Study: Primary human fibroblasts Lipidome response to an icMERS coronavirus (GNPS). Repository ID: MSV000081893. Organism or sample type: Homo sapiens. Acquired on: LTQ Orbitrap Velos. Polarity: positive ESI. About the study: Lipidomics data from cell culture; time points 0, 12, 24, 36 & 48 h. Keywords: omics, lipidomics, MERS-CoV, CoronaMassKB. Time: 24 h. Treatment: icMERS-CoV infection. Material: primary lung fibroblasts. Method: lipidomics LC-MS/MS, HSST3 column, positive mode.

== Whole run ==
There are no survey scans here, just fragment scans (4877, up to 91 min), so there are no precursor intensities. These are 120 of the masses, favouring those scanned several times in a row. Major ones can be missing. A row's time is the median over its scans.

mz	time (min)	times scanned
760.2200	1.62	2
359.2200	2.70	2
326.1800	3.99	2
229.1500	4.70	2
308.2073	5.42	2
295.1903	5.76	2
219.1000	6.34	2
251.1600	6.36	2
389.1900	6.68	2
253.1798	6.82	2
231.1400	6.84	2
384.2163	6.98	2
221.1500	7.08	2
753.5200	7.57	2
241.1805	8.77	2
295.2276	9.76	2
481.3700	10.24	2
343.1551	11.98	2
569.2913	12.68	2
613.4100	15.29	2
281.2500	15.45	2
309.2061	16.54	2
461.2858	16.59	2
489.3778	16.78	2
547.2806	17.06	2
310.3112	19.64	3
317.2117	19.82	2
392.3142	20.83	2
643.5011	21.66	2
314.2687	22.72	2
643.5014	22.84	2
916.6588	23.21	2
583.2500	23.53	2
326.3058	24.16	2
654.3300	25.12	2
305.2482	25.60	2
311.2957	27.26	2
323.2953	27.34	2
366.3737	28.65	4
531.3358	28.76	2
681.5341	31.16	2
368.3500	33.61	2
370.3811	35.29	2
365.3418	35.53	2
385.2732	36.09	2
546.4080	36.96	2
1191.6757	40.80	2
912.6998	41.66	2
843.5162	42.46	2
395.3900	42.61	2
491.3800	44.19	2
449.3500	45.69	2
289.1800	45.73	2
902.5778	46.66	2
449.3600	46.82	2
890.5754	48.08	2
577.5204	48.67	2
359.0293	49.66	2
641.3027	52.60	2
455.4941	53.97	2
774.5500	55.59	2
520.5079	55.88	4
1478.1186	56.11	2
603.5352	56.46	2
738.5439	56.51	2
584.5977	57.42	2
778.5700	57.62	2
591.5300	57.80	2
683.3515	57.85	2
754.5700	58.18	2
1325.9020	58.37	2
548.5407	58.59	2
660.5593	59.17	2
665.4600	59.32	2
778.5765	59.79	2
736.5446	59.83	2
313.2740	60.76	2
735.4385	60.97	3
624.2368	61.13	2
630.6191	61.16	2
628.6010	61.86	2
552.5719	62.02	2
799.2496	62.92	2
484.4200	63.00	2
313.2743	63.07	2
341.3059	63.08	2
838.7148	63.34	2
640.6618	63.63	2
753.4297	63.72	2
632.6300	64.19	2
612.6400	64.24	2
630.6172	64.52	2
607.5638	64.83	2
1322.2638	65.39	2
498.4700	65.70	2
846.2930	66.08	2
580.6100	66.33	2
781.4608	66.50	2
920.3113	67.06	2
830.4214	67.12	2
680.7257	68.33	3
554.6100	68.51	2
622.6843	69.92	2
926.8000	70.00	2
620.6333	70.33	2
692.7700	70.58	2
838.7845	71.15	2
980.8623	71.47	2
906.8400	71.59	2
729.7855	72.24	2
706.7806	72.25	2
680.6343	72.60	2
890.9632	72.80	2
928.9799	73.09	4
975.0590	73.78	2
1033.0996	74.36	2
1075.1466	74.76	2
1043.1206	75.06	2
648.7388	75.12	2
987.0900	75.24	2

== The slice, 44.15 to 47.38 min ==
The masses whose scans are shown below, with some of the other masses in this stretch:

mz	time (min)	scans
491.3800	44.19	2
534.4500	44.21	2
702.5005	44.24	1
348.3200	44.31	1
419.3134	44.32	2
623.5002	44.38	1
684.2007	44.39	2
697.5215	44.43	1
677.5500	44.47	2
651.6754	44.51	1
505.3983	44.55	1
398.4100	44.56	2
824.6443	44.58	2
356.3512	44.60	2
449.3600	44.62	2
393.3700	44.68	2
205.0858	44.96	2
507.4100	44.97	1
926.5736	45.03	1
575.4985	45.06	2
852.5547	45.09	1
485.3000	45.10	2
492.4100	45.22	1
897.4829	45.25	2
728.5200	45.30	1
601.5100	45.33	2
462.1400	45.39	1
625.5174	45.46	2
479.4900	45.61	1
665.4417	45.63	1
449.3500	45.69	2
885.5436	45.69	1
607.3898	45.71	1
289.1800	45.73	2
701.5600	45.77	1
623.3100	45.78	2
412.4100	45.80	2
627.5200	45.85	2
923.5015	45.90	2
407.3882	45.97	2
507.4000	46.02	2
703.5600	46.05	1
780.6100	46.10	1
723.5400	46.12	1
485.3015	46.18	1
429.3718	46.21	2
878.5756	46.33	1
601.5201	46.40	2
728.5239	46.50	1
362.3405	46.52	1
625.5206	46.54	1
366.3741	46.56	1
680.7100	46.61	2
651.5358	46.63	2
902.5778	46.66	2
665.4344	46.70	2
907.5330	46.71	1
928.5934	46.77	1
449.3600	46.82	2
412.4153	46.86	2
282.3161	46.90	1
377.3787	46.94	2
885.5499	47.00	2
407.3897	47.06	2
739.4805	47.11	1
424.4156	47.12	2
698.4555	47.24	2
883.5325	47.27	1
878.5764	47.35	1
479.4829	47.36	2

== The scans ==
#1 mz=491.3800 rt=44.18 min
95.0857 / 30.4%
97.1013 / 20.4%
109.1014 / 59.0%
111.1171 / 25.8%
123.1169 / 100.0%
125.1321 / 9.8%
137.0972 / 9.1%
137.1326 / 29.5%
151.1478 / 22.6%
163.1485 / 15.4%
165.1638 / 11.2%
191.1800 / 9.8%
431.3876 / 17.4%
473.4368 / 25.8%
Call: Low-mass fragments fit 165.1638 C12H21+, 163.1485 C12H19+, 137.1326 C10H17+, 137.0972 C9H13O+, 125.1321 C9H17+, 123.1169 C9H15+, 111.1171 C8H15+, 109.1014 C8H13+, 97.1013 C7H13+, 95.0857 C7H11+.

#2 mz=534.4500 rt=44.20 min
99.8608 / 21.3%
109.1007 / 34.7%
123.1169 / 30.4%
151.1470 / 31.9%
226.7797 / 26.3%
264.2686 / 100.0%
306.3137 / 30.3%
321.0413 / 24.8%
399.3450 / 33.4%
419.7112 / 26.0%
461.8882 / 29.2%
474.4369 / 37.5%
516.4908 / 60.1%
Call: Best ion formula, uncertain: C33H60NO4+. This scan alone may not settle the call.

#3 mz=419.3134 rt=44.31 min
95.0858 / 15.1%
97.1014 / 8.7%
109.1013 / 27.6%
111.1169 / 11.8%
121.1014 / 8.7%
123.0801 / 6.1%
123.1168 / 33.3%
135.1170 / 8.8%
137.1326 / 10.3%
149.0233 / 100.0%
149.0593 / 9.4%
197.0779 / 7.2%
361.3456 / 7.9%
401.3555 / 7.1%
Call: [M+H]+ of C26H42O4; a weak lead is Diisononyl phthalate, CC(C)CCCCCCOC(=O)c1ccccc1C(=O)OCCCCCCC(C)C or something close to it. This scan alone may not settle the call. Estimated probability 0.52.
Peaks:
- 95.0858 C7H11+
- 97.1014 C7H13+
- 109.1013 C8H13+
- 111.1169 C8H15+
- 121.1014 C9H13+
- 123.0801 C8H11O+
- 123.1168 C9H15+
- 135.1170 C10H15+
- 137.1326 C10H17+
- 149.0233 C8H5O3+
- 149.0593 C9H9O2+

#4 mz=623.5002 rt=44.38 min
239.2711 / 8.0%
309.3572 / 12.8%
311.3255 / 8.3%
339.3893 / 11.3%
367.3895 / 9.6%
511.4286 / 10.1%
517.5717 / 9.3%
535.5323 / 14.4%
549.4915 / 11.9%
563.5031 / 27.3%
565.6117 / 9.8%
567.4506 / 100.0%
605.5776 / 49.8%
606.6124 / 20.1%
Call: Best ion formula, uncertain: C41H67O4+. This scan alone may not settle the call.

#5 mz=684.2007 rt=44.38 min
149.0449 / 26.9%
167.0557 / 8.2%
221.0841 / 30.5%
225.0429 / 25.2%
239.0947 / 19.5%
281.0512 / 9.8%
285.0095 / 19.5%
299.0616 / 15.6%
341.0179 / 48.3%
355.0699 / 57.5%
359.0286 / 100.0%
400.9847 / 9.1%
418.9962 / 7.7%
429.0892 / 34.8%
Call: Reads as siloxane background ion. Estimated probability 0.95.

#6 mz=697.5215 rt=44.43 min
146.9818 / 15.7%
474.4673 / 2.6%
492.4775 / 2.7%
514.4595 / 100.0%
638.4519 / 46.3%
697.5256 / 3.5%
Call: [M+Na]+ of SM 32:1;O2, C37H75N2O6P. Estimated probability 0.97.
Peaks:
- 146.9818 C2H5NaO4P+
- 638.4519 C34H66NNaO6P+ (loss of C3H9N)
- 697.5256 precursor

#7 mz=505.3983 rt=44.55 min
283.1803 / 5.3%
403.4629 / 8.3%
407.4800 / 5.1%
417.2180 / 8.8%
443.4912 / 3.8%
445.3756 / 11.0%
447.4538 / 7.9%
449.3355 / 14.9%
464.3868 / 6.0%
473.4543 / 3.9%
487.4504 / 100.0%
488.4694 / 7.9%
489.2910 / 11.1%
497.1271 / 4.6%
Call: Mass differences fit C4H8 to 449.3355, C2H4O2 to 445.3756.

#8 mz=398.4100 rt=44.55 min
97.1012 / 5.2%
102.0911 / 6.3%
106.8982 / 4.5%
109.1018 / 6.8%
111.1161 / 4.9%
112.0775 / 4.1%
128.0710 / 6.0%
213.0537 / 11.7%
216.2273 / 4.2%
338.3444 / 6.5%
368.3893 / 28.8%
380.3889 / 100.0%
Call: Low-mass fragments fit 109.1018 C8H13+, 97.1012 C7H13+.

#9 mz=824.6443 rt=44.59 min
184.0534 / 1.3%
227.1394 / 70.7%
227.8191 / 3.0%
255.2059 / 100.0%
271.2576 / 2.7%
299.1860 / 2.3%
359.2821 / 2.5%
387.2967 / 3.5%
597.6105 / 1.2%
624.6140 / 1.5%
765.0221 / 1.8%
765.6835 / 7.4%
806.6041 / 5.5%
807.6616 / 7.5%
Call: The ion is C44H90NO12+. This scan alone may not settle the call. Much of the strong signal is not assigned to this ion.

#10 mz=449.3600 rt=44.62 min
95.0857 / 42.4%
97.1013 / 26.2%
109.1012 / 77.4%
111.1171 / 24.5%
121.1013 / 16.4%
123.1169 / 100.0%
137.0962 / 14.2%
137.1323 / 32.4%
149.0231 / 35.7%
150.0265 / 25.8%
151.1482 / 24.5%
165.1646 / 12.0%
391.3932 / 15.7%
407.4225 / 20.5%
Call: Low-mass fragments fit 165.1646 C12H21+, 151.1482 C11H19+, 137.1323 C10H17+, 123.1169 C9H15+, 121.1013 C9H13+, 111.1171 C8H15+, 109.1012 C8H13+, 97.1013 C7H13+, 95.0857 C7H11+. Candidate ion formulas, none certain: C28H49O4+, score 0.17.

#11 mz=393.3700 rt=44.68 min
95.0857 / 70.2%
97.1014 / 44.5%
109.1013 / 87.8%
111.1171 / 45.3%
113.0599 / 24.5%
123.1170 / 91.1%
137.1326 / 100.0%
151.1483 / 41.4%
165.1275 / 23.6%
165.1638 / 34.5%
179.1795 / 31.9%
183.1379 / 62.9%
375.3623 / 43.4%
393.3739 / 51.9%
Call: Best ion formula, uncertain: C26H49O2+. Estimated probability 0.82.
Peaks:
- 95.0857 C7H11+
- 97.1014 C7H13+
- 109.1013 C8H13+
- 111.1171 C8H15+
- 113.0599 C6H9O2+
- 123.1170 C9H15+
- 137.1326 C10H17+
- 151.1483 C11H19+
- 165.1275 C11H17O+
- 165.1638 C12H21+
- 179.1795 C13H23+
- 183.1379 C11H19O2+
- 375.3623 C26H47O+ (loss of H2O)
- 393.3739 precursor

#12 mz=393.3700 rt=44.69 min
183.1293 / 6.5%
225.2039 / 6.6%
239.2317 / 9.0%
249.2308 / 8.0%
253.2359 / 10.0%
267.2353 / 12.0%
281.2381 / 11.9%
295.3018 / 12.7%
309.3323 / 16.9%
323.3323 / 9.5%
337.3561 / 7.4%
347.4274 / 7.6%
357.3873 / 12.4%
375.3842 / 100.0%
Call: Best ion formula, uncertain: C26H49O2+. This scan alone may not settle the call. Much of the strong signal is not assigned to this ion.

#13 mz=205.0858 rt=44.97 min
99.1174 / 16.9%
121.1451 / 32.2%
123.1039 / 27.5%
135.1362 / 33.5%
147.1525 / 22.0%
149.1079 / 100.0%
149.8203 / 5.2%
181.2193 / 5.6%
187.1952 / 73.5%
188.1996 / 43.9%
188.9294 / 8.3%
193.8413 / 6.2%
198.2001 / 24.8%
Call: The ion is C12H13O3+. This scan alone may not settle the call. Much of the strong signal is not assigned to this ion.

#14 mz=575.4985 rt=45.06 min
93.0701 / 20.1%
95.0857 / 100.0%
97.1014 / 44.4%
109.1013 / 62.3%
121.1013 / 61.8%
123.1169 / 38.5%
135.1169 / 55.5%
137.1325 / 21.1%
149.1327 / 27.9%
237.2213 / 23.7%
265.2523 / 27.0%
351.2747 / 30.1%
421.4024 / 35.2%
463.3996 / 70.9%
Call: Low-mass fragments fit 149.1327 C11H17+, 137.1325 C10H17+, 135.1169 C10H15+, 123.1169 C9H15+, 121.1013 C9H13+, 109.1013 C8H13+, 97.1014 C7H13+, 95.0857 C7H11+, 93.0701 C7H9+. Candidate ion formulas, none certain: C32H67N2O6+, score 0.08.

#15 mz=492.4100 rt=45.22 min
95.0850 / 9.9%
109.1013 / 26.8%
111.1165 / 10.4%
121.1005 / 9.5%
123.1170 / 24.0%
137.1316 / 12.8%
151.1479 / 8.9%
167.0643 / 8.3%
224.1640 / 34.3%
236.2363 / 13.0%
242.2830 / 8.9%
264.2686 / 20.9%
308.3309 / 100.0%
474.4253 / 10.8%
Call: Low-mass fragments fit 151.1479 C11H19+, 123.1170 C9H15+, 111.1165 C8H15+, 109.1013 C8H13+. Candidate ion formulas, none certain: C27H58NO4S+, score 0.10.

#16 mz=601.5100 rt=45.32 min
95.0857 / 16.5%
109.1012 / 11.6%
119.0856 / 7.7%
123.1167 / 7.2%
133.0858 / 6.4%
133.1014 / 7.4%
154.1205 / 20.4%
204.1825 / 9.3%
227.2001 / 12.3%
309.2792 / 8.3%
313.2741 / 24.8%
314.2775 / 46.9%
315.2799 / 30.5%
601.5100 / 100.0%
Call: Low-mass fragments fit 133.1014 C10H13+, 123.1167 C9H15+, 119.0856 C9H11+, 109.1012 C8H13+, 95.0857 C7H11+.

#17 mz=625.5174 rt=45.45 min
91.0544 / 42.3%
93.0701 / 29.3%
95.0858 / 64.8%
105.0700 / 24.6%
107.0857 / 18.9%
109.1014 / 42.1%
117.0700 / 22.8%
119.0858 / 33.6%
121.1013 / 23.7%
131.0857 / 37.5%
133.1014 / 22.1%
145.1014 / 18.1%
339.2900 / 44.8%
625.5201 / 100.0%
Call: Ion C41H69O4+, likely [M+H-H2O]+ of C41H70O5; structure open. Estimated probability 0.98. Likely class: Glycerolipids.
Peaks:
- 91.0544 C7H7+
- 93.0701 C7H9+
- 95.0858 C7H11+
- 105.0700 C8H9+
- 107.0857 C8H11+
- 109.1014 C8H13+
- 117.0700 C9H9+
- 119.0858 C9H11+
- 121.1013 C9H13+
- 131.0857 C10H11+
- 133.1014 C10H13+
- 145.1014 C11H13+
- 339.2900 C21H39O3+
- 625.5201 precursor

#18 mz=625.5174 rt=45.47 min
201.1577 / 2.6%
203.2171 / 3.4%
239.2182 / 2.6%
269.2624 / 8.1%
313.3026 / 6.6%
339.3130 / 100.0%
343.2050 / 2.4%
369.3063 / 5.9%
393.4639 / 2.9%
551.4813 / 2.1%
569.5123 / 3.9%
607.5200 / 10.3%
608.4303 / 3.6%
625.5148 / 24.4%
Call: The ion is C41H69O4+. This scan alone may not settle the call. Much of the strong signal is not assigned to this ion.

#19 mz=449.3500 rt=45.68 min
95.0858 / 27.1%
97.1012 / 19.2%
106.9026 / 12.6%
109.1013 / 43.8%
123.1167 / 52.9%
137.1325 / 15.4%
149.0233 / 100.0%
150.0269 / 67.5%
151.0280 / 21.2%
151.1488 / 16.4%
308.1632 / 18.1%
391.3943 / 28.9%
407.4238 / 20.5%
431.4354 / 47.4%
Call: Low-mass fragments fit 151.1488 C11H19+, 137.1325 C10H17+, 123.1167 C9H15+, 109.1013 C8H13+, 97.1012 C7H13+, 95.0858 C7H11+.

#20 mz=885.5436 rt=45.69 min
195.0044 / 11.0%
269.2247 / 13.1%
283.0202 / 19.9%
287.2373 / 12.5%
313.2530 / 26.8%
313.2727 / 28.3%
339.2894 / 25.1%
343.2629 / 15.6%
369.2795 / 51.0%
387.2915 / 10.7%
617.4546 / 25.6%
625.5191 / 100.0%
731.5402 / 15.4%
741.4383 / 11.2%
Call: Ion C47H82O13P+, likely [M+H]+ of C47H81O13P; structure open. Estimated probability 0.94. Likely class: Glycerophospholipids.
Peaks:
- 195.0044 C5H8O6P+
- 269.2247 C20H29+
- 283.0202 C8H12O9P+
- 287.2373 C20H31O+
- 313.2530 C22H33O+
- 313.2727 C19H37O3+
- 339.2894 C21H39O3+
- 343.2629 C23H35O2+
- 387.2915 C25H39O3+
- 617.4546 C34H66O7P+

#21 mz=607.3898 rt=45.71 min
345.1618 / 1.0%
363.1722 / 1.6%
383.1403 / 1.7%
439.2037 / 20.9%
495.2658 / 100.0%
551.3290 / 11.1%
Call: Ion C38H56O4P+, likely [M+H]+ of C38H55O4P; structure open. Estimated probability 0.88.
Peaks:
- 439.2037 C26H32O4P+ (loss of C12H24)
- 495.2658 C30H40O4P+ (loss of C8H16)
- 551.3290 C34H48O4P+ (loss of C4H8)
Possible structures for C38H55O4P [M+H]+ (probability):
- CC(C)(C)c1ccc(OP(=O)(Oc2ccc(C(C)(C)C)cc2C(C)(C)C)Oc2ccc(C(C)(C)C)cc2C(C)(C)C)cc1 (in silico): 0.16
- (2-tert-butylphenyl) bis(2,4-ditert-butylphenyl) phosphate, CC(C)(C)c1ccc(OP(=O)(Oc2ccccc2C(C)(C)C)Oc2ccc(C(C)(C)C)cc2C(C)(C)C)c(C(C)(C)C)c1: 0.04
- not listed: 0.80

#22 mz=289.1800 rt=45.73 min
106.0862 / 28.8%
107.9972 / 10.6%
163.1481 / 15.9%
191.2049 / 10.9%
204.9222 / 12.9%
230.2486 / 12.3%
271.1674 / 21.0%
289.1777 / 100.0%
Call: Ion C18H25O3+, likely [M+H]+ of C18H24O3; structure open.

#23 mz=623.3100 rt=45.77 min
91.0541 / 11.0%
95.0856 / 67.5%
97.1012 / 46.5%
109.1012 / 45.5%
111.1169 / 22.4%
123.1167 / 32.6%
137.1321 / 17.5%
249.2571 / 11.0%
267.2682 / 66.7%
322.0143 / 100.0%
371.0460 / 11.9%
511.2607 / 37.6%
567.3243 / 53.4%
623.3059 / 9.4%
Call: Low-mass fragments fit 123.1167 C9H15+, 111.1169 C8H15+, 109.1012 C8H13+, 97.1012 C7H13+, 95.0856 C7H11+, 91.0541 C7H7+.

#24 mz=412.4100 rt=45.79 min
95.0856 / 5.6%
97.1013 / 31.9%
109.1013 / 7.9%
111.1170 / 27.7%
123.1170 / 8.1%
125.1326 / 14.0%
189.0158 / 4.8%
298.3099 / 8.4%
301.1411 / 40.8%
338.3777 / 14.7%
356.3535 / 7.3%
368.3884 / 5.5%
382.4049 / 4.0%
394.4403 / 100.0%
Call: Low-mass fragments fit 125.1326 C9H17+, 123.1170 C9H15+, 111.1170 C8H15+, 109.1013 C8H13+, 97.1013 C7H13+, 95.0856 C7H11+.

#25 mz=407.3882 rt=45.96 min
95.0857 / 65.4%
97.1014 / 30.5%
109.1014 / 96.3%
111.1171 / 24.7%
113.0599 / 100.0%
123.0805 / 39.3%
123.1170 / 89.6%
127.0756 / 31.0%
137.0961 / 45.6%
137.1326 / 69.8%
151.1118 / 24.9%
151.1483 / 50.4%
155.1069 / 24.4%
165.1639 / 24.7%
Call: The ion is C27H51O2+. Estimated probability 0.94.
Peaks:
- 95.0857 C7H11+
- 97.1014 C7H13+
- 109.1014 C8H13+
- 111.1171 C8H15+
- 113.0599 C6H9O2+
- 123.0805 C8H11O+
- 123.1170 C9H15+
- 127.0756 C7H11O2+
- 137.0961 C9H13O+
- 137.1326 C10H17+
- 151.1118 C10H15O+
- 151.1483 C11H19+
- 155.1069 C9H15O2+
- 165.1639 C12H21+

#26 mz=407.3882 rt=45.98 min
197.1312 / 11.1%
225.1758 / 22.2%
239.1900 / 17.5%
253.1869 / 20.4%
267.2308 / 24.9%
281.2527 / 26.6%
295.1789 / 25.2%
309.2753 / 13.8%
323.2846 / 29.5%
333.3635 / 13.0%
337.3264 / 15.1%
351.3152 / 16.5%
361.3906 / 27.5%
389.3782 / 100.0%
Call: A weak lead: FA 27:2, C27H50O2, [M+H]+. Much of the strong signal is not assigned to this ion.

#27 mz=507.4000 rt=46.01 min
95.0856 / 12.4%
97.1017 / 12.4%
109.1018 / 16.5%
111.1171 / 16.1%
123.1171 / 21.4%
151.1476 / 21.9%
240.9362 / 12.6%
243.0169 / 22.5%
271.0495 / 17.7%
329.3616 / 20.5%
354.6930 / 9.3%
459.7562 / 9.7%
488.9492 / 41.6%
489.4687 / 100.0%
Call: Low-mass fragments fit 123.1171 C9H15+, 111.1171 C8H15+, 109.1018 C8H13+, 97.1017 C7H13+, 95.0856 C7H11+.

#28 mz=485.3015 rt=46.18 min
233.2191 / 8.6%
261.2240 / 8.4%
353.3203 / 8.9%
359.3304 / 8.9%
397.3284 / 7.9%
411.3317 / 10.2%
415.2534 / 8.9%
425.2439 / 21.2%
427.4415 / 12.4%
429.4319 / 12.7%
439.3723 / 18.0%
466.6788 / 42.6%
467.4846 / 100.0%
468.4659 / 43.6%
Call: Best ion formula, uncertain: C28H41N2O5+. This scan alone may not settle the call.

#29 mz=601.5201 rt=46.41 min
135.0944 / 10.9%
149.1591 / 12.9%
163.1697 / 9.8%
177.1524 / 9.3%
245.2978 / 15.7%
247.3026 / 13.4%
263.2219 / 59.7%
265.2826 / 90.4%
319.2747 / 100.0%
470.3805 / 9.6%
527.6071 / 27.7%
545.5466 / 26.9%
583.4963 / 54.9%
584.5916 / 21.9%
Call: Best ion formula, uncertain: C39H69O4+. This scan alone may not settle the call.

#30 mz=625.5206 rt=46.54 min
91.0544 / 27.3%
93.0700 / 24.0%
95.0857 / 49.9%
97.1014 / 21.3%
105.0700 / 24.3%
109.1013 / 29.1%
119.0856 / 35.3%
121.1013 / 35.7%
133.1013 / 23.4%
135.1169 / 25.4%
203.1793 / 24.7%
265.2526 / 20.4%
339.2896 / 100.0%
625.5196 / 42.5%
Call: Ion C41H69O4+, likely [M+H-H2O]+ of C41H70O5; structure open. Estimated probability 0.98.
Peaks:
- 91.0544 C7H7+
- 93.0700 C7H9+
- 95.0857 C7H11+
- 97.1014 C7H13+
- 105.0700 C8H9+
- 109.1013 C8H13+
- 119.0856 C9H11+
- 121.1013 C9H13+
- 133.1013 C10H13+
- 135.1169 C10H15+
- 203.1793 C15H23+
- 265.2526 C18H33O+
- 339.2896 C21H39O3+
- 625.5196 precursor

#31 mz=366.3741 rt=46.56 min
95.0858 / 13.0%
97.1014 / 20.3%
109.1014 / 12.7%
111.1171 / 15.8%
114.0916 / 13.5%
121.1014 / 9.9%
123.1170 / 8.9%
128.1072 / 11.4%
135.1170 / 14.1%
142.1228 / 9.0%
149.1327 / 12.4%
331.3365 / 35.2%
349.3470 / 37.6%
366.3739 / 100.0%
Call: Ion C24H48NO+, likely [M+H]+ of C24H47NO; structure open. Estimated probability 0.98.
Peaks:
- 95.0858 C7H11+
- 97.1014 C7H13+
- 109.1014 C8H13+
- 111.1171 C8H15+
- 114.0916 C6H12NO+
- 121.1014 C9H13+
- 123.1170 C9H15+
- 128.1072 C7H14NO+
- 135.1170 C10H15+
- 142.1228 C8H16NO+
- 149.1327 C11H17+
- 331.3365 C24H43+ (loss of H2O + NH3)
- 349.3470 C24H45O+ (loss of NH3)
- 366.3739 precursor

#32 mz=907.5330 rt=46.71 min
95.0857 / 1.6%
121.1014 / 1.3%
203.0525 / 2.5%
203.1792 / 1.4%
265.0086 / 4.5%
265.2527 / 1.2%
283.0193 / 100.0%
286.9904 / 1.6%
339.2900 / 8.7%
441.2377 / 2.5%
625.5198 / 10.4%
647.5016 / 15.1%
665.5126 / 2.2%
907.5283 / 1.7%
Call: Ion C47H81NaO13P+, likely [M+Na]+ of C47H81O13P; structure open. Estimated probability 0.98. Likely class: Glycerophospholipids.
Peaks:
- 265.0086 C6H11NaO8P+
- 283.0193 C6H13NaO9P+
- 907.5283 precursor

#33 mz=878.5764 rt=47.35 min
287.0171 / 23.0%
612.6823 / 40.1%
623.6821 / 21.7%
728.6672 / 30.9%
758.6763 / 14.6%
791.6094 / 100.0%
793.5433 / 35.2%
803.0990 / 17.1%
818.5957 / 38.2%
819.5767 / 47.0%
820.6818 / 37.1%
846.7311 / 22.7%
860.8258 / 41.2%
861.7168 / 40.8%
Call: Best ion formula, uncertain: C45H85NO13P+.

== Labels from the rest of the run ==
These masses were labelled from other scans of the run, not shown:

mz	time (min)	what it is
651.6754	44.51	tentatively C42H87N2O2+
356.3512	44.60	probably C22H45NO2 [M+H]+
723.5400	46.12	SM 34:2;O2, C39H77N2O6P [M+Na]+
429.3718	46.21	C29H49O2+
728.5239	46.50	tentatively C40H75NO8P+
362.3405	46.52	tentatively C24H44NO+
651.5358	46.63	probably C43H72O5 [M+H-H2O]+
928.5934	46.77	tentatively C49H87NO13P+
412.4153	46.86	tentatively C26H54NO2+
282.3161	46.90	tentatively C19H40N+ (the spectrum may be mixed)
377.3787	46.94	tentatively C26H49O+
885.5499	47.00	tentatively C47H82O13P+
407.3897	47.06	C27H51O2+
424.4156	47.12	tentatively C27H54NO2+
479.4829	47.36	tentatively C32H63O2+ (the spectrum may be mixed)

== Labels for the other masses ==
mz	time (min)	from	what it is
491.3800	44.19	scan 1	not assigned
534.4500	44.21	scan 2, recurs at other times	tentatively C33H60NO4+ (perhaps background, or a peak's tail)
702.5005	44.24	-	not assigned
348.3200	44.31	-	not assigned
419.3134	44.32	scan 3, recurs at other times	tentatively Diisononyl phthalate or an isomer, C26H42O4 [M+H]+, usually a lab contaminant (perhaps background, or a peak's tail)
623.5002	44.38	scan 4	tentatively C41H67O4+
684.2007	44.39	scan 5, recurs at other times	probably a siloxane background ion (perhaps background, or a peak's tail)
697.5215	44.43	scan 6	SM 32:1;O2, C37H75N2O6P [M+Na]+
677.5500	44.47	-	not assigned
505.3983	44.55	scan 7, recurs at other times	not assigned (perhaps background, or a peak's tail)
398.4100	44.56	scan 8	not assigned
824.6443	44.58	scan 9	probably C44H90NO12+ (the spectrum may be mixed)
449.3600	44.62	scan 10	not assigned
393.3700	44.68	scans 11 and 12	tentatively C26H49O2+
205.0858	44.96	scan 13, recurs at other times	probably C12H13O3+ (the spectrum may be mixed) (perhaps background, or a peak's tail)
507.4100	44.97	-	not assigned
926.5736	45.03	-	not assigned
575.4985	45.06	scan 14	not assigned
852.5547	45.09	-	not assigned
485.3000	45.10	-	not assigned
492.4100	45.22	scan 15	not assigned
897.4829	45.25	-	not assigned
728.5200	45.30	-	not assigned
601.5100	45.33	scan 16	not assigned
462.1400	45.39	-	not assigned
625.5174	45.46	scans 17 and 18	probably C41H70O5 [M+H-H2O]+
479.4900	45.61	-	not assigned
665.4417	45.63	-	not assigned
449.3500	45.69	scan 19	not assigned
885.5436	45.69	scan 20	probably C47H81O13P [M+H]+
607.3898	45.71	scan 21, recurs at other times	probably C38H55O4P [M+H]+ (perhaps background, or a peak's tail)
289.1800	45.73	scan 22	probably C18H24O3 [M+H]+
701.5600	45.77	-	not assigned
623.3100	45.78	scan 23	not assigned
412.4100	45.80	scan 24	not assigned
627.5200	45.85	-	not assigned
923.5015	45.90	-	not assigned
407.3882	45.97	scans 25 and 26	tentatively FA 27:2, C27H50O2 [M+H]+ (the spectrum may be mixed)
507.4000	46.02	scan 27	not assigned
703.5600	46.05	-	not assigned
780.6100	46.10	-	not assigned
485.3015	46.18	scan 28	tentatively C28H41N2O5+
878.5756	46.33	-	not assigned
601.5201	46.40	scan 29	tentatively C39H69O4+
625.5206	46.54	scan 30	probably C41H70O5 [M+H-H2O]+
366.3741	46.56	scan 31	probably C24H47NO [M+H]+
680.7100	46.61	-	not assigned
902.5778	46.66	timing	probably [M+NH4]+ of the molecule that gives 907.5330 (C47H81O13P)
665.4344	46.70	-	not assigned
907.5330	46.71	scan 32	probably C47H81O13P [M+Na]+
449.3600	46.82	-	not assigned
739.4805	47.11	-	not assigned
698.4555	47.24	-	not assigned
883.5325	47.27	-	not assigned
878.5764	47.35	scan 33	tentatively C45H85NO13P+

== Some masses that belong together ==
- At 46.71 min, 2 masses probably come from one molecule, C47H81O13P: 907.5330 [M+Na]+ and 902.5778 [M+NH4]+.